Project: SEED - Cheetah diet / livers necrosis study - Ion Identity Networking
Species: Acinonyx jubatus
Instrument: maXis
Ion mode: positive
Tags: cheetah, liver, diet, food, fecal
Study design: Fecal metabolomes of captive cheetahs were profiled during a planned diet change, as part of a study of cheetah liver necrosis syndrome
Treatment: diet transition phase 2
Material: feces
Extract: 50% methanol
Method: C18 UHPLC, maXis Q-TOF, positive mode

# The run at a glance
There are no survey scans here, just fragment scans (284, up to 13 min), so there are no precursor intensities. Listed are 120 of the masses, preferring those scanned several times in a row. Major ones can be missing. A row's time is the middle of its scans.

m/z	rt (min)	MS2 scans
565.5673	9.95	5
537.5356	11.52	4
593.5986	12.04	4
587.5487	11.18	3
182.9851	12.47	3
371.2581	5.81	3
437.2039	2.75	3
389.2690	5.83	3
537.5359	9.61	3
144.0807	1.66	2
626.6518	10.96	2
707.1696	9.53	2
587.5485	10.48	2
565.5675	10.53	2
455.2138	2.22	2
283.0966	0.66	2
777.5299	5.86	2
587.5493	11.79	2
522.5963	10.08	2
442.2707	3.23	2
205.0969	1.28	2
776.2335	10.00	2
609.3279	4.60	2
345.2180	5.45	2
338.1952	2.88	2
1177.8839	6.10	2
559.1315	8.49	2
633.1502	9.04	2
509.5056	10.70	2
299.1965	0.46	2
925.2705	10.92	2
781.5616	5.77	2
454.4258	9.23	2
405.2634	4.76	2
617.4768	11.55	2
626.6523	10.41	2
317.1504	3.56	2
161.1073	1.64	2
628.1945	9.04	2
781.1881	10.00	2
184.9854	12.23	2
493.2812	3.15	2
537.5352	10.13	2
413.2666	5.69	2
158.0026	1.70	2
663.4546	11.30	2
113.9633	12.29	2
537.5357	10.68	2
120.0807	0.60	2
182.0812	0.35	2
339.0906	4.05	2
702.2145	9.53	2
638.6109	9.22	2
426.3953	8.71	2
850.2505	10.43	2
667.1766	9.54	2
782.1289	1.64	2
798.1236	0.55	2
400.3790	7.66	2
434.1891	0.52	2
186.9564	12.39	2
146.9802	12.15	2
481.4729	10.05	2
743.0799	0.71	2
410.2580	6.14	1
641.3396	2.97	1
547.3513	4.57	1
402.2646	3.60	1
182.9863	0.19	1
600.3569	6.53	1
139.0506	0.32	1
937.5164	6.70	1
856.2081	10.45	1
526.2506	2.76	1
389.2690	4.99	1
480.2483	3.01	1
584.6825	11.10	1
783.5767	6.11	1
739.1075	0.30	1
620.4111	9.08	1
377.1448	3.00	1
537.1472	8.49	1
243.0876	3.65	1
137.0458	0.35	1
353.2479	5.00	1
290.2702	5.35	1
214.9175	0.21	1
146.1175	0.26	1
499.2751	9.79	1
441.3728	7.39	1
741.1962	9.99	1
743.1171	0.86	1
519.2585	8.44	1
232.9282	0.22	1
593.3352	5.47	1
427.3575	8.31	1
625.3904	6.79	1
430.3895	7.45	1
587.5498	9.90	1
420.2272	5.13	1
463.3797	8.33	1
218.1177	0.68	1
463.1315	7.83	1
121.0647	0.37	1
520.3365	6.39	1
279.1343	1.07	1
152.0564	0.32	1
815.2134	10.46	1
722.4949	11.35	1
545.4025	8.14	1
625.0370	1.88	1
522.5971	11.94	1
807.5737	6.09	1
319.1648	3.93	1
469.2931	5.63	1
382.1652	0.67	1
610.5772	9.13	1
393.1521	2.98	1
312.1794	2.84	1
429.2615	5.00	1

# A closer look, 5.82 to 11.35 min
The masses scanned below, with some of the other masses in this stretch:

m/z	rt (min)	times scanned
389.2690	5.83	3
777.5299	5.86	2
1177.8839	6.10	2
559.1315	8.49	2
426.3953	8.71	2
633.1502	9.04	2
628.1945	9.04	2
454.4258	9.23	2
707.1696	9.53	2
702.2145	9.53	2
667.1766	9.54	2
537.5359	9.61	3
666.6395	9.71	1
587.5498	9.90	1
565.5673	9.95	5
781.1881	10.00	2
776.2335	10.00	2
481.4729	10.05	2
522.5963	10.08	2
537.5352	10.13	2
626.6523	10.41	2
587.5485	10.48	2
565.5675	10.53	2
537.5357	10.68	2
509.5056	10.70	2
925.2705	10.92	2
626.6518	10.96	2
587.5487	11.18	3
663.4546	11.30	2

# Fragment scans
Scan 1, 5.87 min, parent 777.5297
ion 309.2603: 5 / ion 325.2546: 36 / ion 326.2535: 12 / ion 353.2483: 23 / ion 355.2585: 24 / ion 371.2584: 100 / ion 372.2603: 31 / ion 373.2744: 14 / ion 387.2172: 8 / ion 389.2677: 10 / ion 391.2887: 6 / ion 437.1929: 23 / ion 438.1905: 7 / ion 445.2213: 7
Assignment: The ion is C48H73O8+. Class: Steroids and steroid derivatives. Another ion of the same compound would help confirm this.
Peak assignments:
  353.2483 C24H33O2+
  371.2584 C24H35O3+
  373.2744 C24H37O3+
  387.2172 C23H31O5+
  389.2677 C24H37O4+
  445.2213 C25H33O7+

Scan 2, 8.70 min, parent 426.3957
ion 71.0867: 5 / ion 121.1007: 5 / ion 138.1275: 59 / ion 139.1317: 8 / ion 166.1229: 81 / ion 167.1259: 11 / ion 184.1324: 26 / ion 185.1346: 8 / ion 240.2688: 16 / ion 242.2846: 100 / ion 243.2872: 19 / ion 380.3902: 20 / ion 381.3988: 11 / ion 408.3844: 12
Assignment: Likely formula C26H51NO3 ([M+H]+, ion C26H52NO3+). Class: Fatty Acyls.
Ranked candidates for C26H51NO3 [M+H]+:
  CCCCCCCCCCCCCCCCNC(=O)CCCCCCCCC(=O)O (in silico) (0.18)
  none of these (0.82)
Peak assignments:
  121.1007 C9H13+
  138.1275 C9H16N+
  166.1229 C10H16NO+
  184.1324 C10H18NO2+
  240.2688 C16H34N+
  242.2846 C16H36N+
  380.3902 C25H50NO+
  408.3844 C26H50NO2+

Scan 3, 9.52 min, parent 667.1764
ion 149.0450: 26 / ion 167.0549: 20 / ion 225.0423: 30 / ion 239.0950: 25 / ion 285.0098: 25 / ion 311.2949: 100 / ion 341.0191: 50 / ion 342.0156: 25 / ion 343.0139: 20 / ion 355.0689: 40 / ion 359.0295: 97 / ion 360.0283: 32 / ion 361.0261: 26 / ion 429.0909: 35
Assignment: Reads as siloxane background ion.

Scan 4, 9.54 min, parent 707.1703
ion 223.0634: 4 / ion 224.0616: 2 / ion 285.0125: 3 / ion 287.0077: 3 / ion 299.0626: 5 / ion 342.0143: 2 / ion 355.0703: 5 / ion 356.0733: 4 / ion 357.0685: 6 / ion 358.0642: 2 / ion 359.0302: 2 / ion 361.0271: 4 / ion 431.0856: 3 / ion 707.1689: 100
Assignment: Reads as siloxane background ion. A better scan would help confirm this.

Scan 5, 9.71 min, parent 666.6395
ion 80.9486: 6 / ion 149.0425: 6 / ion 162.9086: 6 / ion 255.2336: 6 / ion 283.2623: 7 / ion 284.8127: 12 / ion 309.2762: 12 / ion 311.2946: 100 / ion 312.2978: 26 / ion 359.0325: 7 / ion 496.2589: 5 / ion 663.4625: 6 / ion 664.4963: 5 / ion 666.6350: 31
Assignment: Reads as siloxane background ion. A better scan would help confirm this.

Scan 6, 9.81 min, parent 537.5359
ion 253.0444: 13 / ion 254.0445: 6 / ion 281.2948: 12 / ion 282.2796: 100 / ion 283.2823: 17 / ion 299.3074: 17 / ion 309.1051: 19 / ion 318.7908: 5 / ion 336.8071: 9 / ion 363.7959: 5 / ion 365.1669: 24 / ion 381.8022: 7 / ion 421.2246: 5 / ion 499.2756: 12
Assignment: [M+H]+ of C34H68N2O2; probably N-[2-(hexadecanoylamino)ethyl]hexadecanamide, CCCCCCCCCCCCCCCC(=O)NCCNC(=O)CCCCCCCCCCCCCCC or a near isomer. Class: Fatty Acyls.
Peak assignments:
  281.2948 C18H37N2+
  282.2796 C18H36NO+

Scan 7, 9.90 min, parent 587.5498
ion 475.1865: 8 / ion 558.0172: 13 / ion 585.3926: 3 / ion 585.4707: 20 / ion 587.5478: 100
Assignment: The ion is C36H72N2NaO2+. Another ion of the same compound would help confirm this.

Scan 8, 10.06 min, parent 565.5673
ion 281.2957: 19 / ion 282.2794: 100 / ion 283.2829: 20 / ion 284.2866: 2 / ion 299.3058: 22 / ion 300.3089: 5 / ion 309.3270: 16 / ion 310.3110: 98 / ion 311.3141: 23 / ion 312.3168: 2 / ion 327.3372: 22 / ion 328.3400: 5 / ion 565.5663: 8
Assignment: [M+H]+ of C36H72N2O2; probably N-[2-(hexadecanoylamino)ethyl]octadecanamide, CCCCCCCCCCCCCCCCCC(=O)NCCNC(=O)CCCCCCCCCCCCCCC or a near isomer.
Peak assignments:
  281.2957 C18H37N2+
  282.2794 C18H36NO+
  299.3058 C18H39N2O+
  309.3270 C20H41N2+
  310.3110 C20H40NO+
  327.3372 C20H43N2O+
  565.5663 precursor

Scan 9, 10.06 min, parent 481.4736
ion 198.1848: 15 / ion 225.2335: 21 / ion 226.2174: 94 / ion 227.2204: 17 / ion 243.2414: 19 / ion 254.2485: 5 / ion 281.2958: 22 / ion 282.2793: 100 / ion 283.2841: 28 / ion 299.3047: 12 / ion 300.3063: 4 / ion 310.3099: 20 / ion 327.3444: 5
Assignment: Likely formula C30H60N2O2 ([M+H]+, ion C30H61N2O2+).
Ranked candidates for C30H60N2O2 [M+H]+:
  CCCCCCCCCCCCCCCC(=O)NCCNC(=O)CCCCCCCCCCC (in silico) (0.18)
  none of these (0.82)
Peak assignments:
  198.1848 C12H24NO+
  226.2174 C14H28NO+
  254.2485 C16H32NO+
  281.2958 C18H37N2+
  282.2793 C18H36NO+
  299.3047 C18H39N2O+
  310.3099 C20H40NO+

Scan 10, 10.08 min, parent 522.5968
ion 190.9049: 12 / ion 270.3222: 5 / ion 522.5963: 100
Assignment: Ion formula probably C36H76N+. A better scan would help confirm this.

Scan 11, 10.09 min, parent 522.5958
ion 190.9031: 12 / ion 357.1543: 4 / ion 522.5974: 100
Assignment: Ion formula probably C36H76N+. A better scan would help confirm this.

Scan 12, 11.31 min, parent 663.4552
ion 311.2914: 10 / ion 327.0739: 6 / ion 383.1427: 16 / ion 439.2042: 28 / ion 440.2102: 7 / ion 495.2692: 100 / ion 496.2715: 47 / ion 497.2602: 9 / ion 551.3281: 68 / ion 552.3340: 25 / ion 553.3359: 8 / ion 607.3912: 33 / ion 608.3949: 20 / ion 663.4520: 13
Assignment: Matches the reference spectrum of Tris(2,4-di-tert-butylphenyl)phosphate. Formula C42H63O4P, ion [M+H]+, structure CC(C)(C)c1ccc(OP(=O)(Oc2ccc(C(C)(C)C)cc2C(C)(C)C)Oc2ccc(C(C)(C)C)cc2C(C)(C)C)c(C(C)(C)C)c1.
Peak assignments:
  439.2042 C26H32O4P+
  551.3281 C34H48O4P+
  607.3912 C38H56O4P+
  663.4520 precursor

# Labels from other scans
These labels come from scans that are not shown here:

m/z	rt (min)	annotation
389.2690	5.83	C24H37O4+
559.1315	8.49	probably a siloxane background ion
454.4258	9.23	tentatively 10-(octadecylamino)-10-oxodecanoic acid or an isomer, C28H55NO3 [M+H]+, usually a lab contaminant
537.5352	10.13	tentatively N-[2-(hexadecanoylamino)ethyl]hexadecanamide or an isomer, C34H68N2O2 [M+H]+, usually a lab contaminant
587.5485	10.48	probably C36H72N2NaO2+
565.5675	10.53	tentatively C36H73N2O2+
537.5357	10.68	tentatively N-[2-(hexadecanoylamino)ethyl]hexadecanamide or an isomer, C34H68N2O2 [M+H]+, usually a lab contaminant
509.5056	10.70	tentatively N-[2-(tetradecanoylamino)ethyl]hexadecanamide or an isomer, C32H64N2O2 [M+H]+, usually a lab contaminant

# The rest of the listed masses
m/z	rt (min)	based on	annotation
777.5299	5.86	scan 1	probably C48H73O8+
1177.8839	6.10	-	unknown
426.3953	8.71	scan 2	probably C26H51NO3 [M+H]+
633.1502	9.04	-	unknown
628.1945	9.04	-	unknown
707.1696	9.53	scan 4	probably a siloxane background ion
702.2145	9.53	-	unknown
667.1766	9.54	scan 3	probably a siloxane background ion
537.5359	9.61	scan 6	likely N-[2-(hexadecanoylamino)ethyl]hexadecanamide or an isomer, C34H68N2O2 [M+H]+, usually a lab contaminant
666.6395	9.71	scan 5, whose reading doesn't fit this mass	unknown
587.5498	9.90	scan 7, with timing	probably [M+Na]+ of the molecule that gives 565.5673 (likely N-[2-(hexadecanoylamino)ethyl]octadecanamide or an isomer), usually a lab contaminant
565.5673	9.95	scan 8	likely N-[2-(hexadecanoylamino)ethyl]octadecanamide or an isomer, C36H72N2O2 [M+H]+, usually a lab contaminant
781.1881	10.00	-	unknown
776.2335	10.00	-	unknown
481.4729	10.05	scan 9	probably C30H60N2O2 [M+H]+
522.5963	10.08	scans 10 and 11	tentatively C36H76N+
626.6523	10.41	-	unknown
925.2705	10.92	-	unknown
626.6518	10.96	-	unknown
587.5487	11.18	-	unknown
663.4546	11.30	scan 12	putatively Tris(2,4-di-tert-butylphenyl)phosphate, C42H63O4P [M+H]+, usually a lab contaminant

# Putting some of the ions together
- At 9.95 min, 2 masses probably come from one molecule, likely N-[2-(hexadecanoylamino)ethyl]octadecanamide or an isomer (C36H72N2O2), usually a lab contaminant: 565.5673 [M+H]+ and 587.5498 [M+Na]+.